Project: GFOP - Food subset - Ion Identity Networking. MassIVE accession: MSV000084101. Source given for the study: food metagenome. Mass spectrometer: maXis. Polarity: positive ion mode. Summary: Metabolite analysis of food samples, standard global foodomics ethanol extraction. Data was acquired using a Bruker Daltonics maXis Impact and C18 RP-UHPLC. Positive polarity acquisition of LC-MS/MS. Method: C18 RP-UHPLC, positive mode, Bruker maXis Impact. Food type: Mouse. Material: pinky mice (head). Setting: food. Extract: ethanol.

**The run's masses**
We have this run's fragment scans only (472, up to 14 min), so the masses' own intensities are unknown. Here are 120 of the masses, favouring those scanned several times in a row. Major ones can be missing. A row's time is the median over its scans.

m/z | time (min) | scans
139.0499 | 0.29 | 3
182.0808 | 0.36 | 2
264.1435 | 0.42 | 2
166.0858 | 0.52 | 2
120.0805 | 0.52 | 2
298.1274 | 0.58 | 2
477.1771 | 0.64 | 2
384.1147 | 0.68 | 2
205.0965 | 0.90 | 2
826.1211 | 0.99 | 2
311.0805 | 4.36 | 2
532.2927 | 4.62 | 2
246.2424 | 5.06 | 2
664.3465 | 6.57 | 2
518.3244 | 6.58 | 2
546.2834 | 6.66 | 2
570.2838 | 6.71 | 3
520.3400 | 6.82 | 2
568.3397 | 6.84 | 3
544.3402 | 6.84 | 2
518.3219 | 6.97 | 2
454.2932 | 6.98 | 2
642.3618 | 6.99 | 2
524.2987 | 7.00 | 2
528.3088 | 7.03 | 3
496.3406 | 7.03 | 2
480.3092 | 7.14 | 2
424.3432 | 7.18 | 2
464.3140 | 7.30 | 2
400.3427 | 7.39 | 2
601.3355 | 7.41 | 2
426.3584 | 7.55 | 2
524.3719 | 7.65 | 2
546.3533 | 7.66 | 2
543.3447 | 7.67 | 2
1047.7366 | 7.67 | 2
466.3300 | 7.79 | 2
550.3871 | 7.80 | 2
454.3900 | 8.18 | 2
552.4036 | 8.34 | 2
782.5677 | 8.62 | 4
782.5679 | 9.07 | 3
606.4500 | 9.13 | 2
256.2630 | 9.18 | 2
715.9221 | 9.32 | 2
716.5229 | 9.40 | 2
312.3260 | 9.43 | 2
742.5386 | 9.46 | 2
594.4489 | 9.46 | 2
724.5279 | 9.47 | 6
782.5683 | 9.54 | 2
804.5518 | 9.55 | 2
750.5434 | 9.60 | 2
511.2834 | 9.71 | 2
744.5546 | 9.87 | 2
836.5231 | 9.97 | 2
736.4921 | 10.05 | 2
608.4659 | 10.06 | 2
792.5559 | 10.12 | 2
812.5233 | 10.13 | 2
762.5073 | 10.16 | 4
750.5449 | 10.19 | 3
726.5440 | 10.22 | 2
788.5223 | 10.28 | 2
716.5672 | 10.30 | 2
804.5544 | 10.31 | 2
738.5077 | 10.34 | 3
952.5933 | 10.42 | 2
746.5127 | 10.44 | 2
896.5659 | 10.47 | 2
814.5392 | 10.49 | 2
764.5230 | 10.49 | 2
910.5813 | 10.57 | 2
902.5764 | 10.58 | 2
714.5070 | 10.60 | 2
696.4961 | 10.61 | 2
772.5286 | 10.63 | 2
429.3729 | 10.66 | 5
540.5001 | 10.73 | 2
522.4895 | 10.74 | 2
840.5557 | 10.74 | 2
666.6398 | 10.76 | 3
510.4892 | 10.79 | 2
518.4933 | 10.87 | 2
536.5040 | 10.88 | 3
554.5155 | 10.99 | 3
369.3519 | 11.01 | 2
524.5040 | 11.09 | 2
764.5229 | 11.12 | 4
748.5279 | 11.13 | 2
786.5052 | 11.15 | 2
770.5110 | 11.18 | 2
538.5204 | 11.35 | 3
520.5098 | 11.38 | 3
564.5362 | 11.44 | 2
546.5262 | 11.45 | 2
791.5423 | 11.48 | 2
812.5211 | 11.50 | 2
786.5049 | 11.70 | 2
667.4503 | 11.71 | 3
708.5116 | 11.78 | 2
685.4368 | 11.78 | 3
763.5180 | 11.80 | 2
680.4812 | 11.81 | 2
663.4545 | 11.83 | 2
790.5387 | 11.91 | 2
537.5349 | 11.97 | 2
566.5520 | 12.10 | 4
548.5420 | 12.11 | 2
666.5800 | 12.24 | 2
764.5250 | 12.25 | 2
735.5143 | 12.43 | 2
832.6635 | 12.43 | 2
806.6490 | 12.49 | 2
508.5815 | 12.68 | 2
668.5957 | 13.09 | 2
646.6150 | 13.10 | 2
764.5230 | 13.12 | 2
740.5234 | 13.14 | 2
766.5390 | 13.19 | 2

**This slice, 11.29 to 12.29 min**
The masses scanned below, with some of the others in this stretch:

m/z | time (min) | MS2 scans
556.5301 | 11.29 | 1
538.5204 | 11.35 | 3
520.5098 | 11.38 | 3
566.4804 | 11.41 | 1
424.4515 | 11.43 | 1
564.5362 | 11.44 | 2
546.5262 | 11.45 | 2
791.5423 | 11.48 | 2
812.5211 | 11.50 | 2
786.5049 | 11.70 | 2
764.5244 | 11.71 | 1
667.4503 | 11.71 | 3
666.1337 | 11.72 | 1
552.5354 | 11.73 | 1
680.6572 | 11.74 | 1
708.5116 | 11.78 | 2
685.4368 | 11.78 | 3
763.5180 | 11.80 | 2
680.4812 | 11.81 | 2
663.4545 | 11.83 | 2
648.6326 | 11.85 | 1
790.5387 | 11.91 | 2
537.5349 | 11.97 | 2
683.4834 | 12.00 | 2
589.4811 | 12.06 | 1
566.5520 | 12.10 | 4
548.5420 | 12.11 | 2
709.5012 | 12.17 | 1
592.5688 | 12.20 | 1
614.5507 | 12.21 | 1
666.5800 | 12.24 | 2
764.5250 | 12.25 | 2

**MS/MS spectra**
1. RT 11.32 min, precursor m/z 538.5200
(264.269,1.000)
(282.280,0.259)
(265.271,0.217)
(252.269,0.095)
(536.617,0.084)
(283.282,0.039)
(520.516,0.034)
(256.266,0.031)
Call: Cer 18:1;O2/16:0, C34H67NO3, [M+H]+; ceramide by its class-specific fragments. Double-bond positions are not determined.

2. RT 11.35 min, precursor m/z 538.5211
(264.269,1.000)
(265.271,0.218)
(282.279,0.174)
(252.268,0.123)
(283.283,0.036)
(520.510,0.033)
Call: The fragments point to ceramide: Cer 18:1;O2/16:0, C34H67NO3, [M+H]+. Double-bond positions are not determined.

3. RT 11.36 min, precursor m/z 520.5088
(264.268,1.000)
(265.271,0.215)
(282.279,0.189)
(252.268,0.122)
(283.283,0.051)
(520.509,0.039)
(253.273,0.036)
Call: Comes out with scan 1, and the two masses fit one molecule, C34H67NO3, as [M+H]+ there and [M+H-H2O]+ here. So this ion is probably C34H66NO2+.

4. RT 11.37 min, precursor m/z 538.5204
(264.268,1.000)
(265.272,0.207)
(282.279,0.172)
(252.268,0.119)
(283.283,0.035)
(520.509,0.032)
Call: Lipid: Cer 18:1;O2/16:0 (C34H67NO3, [M+H]+).

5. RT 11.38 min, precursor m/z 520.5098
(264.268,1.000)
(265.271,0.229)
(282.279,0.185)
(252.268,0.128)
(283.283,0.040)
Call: Elutes with scan 1, and together they fit one molecule, C34H67NO3, as [M+H]+ there and [M+H-H2O]+ here. Cer 18:1;O2/16:0, C34H67NO3, [M+H-H2O]+; ceramide by its class-specific fragments. Double-bond positions are not determined.

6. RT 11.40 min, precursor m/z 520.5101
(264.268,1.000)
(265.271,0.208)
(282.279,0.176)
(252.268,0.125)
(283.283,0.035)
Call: Comes out with scan 1, and together they fit one molecule, C34H67NO3, as [M+H]+ there and [M+H-H2O]+ here. Fragments are those of a ceramide. Mass fits Cer 18:1;O2/16:0, C34H67NO3, as [M+H-H2O]+. Double-bond positions are not determined.

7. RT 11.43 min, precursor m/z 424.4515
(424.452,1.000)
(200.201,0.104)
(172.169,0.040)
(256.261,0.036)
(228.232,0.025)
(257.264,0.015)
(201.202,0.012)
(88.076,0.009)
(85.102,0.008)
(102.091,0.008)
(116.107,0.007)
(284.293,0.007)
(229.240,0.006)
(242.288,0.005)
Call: Likely formula C28H57NO ([M+H]+, ion C28H58NO+). (p = 0.98). Likely class: Fatty Acyls.
Ranked candidates for C28H57NO [M+H]+:
N-hexadecyldodecanamide, CCCCCCCCCCCCCCCCNC(=O)CCCCCCCCCCC (0.46)
N-dodecylhexadecanamide, CCCCCCCCCCCCCCCC(=O)NCCCCCCCCCCCC (0.14)
N-octadecyldecanamide, CCCCCCCCCCCCCCCCCCNC(=O)CCCCCCCCC (0.07)
N-octylicosanamide, CCCCCCCCCCCCCCCCCCCC(=O)NCCCCCCCC (0.04)
N-tetradecyltetradecanamide, CCCCCCCCCCCCCCNC(=O)CCCCCCCCCCCCC (0.03)
other (0.26)

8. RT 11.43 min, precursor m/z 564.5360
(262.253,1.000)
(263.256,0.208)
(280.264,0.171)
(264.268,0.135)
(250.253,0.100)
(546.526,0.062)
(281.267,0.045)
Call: Likely formula C36H69NO3 ([M+H]+, ion C36H70NO3+). (p = 0.99)

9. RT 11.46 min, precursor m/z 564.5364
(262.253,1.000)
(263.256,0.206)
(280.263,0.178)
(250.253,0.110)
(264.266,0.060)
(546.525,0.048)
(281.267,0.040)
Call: Likely formula C36H69NO3 ([M+H]+, ion C36H70NO3+). (p = 0.98) Likely class: Sphingolipids.

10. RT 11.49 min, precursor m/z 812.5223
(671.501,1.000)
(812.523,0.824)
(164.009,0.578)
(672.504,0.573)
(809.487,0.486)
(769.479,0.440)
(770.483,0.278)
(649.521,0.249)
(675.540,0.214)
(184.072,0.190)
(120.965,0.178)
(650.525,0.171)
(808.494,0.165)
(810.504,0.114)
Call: Ion formula C45H76NNaO8P+; adduct and structure open. (p = 0.94)

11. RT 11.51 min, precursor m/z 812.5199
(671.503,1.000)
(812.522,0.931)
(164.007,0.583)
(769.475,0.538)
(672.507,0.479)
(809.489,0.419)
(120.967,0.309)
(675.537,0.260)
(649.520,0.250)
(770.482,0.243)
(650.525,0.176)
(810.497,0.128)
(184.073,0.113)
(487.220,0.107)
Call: Ion formula C45H76NNaO8P+; adduct and structure open. (p = 0.94)

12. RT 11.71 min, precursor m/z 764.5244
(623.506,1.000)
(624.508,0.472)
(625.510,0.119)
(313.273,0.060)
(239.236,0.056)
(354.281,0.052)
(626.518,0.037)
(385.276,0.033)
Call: Lipid: PE 38:6 (C43H74NO8P, [M+H]+).

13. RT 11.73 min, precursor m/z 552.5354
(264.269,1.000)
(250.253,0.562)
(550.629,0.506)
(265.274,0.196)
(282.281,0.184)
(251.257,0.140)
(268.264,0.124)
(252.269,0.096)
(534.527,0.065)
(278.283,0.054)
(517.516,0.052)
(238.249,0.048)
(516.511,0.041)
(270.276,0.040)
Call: Lipid: Cer 35:1;O2 (C35H69NO3, [M+H]+). Sum composition; the individual chains are not resolved.

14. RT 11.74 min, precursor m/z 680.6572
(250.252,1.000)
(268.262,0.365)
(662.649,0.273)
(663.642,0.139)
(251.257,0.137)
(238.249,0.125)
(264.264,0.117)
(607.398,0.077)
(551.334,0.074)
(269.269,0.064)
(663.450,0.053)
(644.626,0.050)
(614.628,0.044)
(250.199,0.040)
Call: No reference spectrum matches. Tentative formulas, best first: C43H86NO4+ 0.54. Top candidate: [M+H]+ of C43H85NO4.

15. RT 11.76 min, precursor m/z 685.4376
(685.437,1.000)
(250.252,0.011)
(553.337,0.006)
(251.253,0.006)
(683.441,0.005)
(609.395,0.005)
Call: Best ion formula, uncertain: C42H63NaO4P+. This ion alone may not settle the call.

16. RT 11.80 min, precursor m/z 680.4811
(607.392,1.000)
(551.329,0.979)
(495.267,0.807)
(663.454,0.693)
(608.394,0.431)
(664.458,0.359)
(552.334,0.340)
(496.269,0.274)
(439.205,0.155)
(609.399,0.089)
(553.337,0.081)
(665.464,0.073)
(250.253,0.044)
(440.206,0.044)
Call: [M+NH4]+ of C42H63O4P, probably Tris(2,4-di-tert-butylphenyl)phosphate, CC(C)(C)c1ccc(OP(=O)(Oc2ccc(C(C)(C)C)cc2C(C)(C)C)Oc2ccc(C(C)(C)C)cc2C(C)(C)C)c(C(C)(C)C)c1. (p = 0.80).
Ranked candidates for C42H63O4P [M+NH4]+:
Tris(2,4-di-tert-butylphenyl)phosphate, CC(C)(C)c1ccc(OP(=O)(Oc2ccc(C(C)(C)C)cc2C(C)(C)C)Oc2ccc(C(C)(C)C)cc2C(C)(C)C)c(C(C)(C)C)c1 (0.80)
other (0.20)

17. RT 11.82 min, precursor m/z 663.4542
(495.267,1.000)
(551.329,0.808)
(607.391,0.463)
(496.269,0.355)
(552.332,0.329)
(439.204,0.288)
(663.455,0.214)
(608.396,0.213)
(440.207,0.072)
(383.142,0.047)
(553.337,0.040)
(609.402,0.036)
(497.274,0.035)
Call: Appears at about the same time as scan 16, and together they fit one molecule, C42H63O4P, as [M+NH4]+ there and [M+H]+ here. C42H63O4P, seen as [M+H]+. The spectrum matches Tris(2,4-di-tert-butylphenyl)phosphate, CC(C)(C)c1ccc(OP(=O)(Oc2ccc(C(C)(C)C)cc2C(C)(C)C)Oc2ccc(C(C)(C)C)cc2C(C)(C)C)c(C(C)(C)C)c1 (MSI level 2).

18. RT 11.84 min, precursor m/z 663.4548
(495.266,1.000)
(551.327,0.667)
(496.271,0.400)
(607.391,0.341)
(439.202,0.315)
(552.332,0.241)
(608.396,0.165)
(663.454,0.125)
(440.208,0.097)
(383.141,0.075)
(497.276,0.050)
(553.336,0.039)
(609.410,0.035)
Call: Elutes with scan 16, and the two masses fit one molecule, C42H63O4P, as [M+NH4]+ there and [M+H]+ here. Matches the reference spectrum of Tris(2,4-di-tert-butylphenyl)phosphate. Formula C42H63O4P, ion [M+H]+, structure CC(C)(C)c1ccc(OP(=O)(Oc2ccc(C(C)(C)C)cc2C(C)(C)C)Oc2ccc(C(C)(C)C)cc2C(C)(C)C)c(C(C)(C)C)c1. No standard was run, so an isomer is possible.

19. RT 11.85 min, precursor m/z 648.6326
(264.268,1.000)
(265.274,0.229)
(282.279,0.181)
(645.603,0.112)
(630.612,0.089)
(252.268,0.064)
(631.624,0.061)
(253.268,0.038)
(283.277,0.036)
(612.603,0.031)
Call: Lipid: Cer 18:1;O2/24:1 (C42H81NO3, [M+H]+). Double-bond positions are not determined.

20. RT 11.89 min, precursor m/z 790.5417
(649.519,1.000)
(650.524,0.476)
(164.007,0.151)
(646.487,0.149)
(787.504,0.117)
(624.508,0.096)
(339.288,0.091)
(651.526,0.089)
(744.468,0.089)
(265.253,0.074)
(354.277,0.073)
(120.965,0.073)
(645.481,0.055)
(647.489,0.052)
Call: Lipid: PE 40:7 (C45H76NO8P, [M+H]+).

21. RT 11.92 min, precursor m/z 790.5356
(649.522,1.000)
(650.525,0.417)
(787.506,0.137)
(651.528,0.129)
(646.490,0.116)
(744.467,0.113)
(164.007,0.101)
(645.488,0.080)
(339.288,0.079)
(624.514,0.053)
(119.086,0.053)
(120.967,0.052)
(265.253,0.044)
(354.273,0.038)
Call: PE 40:7, C45H76NO8P, [M+H]+; phosphatidylethanolamine by its class-specific fragments. Only the total of carbons and double bonds is known.

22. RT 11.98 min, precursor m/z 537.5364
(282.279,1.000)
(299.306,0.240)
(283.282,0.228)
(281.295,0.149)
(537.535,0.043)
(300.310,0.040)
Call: [M+H]+ of C34H68N2O2; a weak lead is N-[2-(hexadecanoylamino)ethyl]hexadecanamide, CCCCCCCCCCCCCCCC(=O)NCCNC(=O)CCCCCCCCCCCCCCC or something close to it. (p = 0.68)

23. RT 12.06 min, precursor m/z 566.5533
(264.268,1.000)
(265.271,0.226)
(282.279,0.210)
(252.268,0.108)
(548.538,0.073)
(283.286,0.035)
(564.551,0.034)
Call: Cer 18:1;O2/18:0, C36H71NO3, [M+H]+; ceramide by its class-specific fragments. Double-bond positions are not determined.

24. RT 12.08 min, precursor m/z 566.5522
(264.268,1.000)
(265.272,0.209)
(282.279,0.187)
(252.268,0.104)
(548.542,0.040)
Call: Lipid: Cer 18:1;O2/18:0 (C36H71NO3, [M+H]+). Double-bond positions are not determined.

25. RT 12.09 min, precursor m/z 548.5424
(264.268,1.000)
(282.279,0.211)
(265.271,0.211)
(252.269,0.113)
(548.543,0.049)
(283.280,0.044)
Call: Comes out with scan 23, and together they fit one molecule, C36H71NO3, as [M+H]+ there and [M+H-H2O]+ here. ceramide; Cer 18:1;O2/18:0; C36H71NO3; [M+H-H2O]+. Double-bond positions are not determined.

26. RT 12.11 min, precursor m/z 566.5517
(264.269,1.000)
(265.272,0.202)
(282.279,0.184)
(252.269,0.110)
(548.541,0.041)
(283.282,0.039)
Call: The fragments point to ceramide: Cer 18:1;O2/18:0, C36H71NO3, [M+H]+.

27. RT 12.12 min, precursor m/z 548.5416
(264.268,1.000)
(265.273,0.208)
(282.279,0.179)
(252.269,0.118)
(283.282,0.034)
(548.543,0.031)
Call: Elutes with scan 23, and together they fit one molecule, C36H71NO3, as [M+H]+ there and [M+H-H2O]+ here. [M+H-H2O]+ of Cer 18:1;O2/18:0, C36H71NO3 (rule-based lipid annotation).

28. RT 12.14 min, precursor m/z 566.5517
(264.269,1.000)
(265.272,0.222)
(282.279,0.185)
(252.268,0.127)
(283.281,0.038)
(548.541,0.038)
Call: Fragments are those of a ceramide. Mass fits Cer 18:1;O2/18:0, C36H71NO3, as [M+H]+. Double-bond positions are not determined.

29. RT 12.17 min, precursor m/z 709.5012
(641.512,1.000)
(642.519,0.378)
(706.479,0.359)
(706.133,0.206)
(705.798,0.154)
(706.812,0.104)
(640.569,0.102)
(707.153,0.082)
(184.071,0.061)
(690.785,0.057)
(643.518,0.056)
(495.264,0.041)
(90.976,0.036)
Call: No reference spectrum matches. Tentative formulas, best first: C42H70NaO7+ 0.08.

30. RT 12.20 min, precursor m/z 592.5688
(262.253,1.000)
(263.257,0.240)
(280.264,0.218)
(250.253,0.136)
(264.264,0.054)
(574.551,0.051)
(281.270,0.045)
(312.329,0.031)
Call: A weak lead: Cer 38:2;O2, C38H73NO3, [M+H]+. (p = 0.70)

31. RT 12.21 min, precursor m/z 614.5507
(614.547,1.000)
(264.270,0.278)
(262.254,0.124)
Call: Appears at about the same time as scan 30, and together they fit one molecule, C38H73NO3, as [M+H]+ there and [M+Na]+ here. That would make the ion C38H73NNaO3+.

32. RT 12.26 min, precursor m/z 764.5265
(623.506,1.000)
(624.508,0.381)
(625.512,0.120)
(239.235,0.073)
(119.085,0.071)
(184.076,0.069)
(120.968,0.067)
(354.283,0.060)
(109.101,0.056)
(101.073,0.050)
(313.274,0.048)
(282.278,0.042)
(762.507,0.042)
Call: Ion formula C43H75NO8P+; adduct and structure open.

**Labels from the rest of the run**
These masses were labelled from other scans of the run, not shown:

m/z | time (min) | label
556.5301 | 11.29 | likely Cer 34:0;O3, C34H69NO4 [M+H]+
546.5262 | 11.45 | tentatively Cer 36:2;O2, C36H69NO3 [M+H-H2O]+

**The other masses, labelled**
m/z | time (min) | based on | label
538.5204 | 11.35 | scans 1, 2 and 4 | Cer 18:1;O2/16:0, C34H67NO3 [M+H]+
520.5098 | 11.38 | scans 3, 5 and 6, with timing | probably [M+H-H2O]+ of the molecule that gives 538.5204 (Cer 18:1;O2/16:0)
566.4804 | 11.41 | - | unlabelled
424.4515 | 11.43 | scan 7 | probably C28H57NO [M+H]+
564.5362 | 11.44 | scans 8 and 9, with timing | probably [M+H]+ of the molecule that gives 546.5262 (tentatively Cer 36:2;O2)
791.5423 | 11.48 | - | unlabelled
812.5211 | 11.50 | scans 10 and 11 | C45H76NNaO8P+
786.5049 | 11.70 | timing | probably [M+Na]+ of the molecule that gives 764.5244 (PE 38:6)
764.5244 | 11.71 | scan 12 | PE 38:6, C43H74NO8P [M+H]+
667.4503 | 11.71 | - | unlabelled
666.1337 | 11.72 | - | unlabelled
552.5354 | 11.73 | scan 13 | Cer 35:1;O2, C35H69NO3 [M+H]+
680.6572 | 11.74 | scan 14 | unlabelled
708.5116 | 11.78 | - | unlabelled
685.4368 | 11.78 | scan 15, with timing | probably [M+Na]+ of the molecule that gives 663.4545 (putatively Tris(2,4-di-tert-butylphenyl)phosphate), usually a lab contaminant
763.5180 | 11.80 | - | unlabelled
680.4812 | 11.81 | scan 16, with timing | probably [M+NH4]+ of the molecule that gives 663.4545 (putatively Tris(2,4-di-tert-butylphenyl)phosphate), usually a lab contaminant
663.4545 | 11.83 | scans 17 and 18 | putatively Tris(2,4-di-tert-butylphenyl)phosphate, C42H63O4P [M+H]+, usually a lab contaminant
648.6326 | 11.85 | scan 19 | Cer 18:1;O2/24:1, C42H81NO3 [M+H]+
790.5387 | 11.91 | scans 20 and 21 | PE 40:7, C45H76NO8P [M+H]+
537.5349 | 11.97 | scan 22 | tentatively N-[2-(hexadecanoylamino)ethyl]hexadecanamide or an isomer, C34H68N2O2 [M+H]+, usually a lab contaminant
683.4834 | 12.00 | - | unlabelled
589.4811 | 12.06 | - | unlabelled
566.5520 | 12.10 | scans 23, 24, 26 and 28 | Cer 18:1;O2/18:0, C36H71NO3 [M+H]+
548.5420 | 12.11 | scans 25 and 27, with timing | probably [M+H-H2O]+ of the molecule that gives 566.5520 (Cer 18:1;O2/18:0)
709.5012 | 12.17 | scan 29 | unlabelled
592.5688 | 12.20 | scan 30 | tentatively Cer 38:2;O2, C38H73NO3 [M+H]+
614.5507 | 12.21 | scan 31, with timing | probably [M+Na]+ of the molecule that gives 592.5688 (tentatively Cer 38:2;O2)
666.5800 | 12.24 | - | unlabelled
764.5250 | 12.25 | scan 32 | probably C43H75NO8P+

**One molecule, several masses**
- At 11.35 min, 2 masses probably come from one molecule, Cer 18:1;O2/16:0 (C34H67NO3): 538.5204 [M+H]+ and 520.5098 [M+H-H2O]+.
- At 11.45 min, 2 masses probably come from one molecule, tentatively Cer 36:2;O2 (C36H69NO3): 546.5262 [M+H-H2O]+ and 564.5362 [M+H]+.
- At 11.71 min, 2 masses probably come from one molecule, PE 38:6 (C43H74NO8P): 764.5244 [M+H]+ and 786.5049 [M+Na]+.
- At 11.83 min, 3 masses probably come from one molecule, putatively Tris(2,4-di-tert-butylphenyl)phosphate (C42H63O4P), usually a lab contaminant: 663.4545 [M+H]+, 685.4368 [M+Na]+ and 680.4812 [M+NH4]+.
- At 12.10 min, 2 masses probably come from one molecule, Cer 18:1;O2/18:0 (C36H71NO3): 566.5520 [M+H]+ and 548.5420 [M+H-H2O]+.
- At 12.20 min, 2 masses probably come from one molecule, tentatively Cer 38:2;O2 (C38H73NO3): 592.5688 [M+H]+ and 614.5507 [M+Na]+.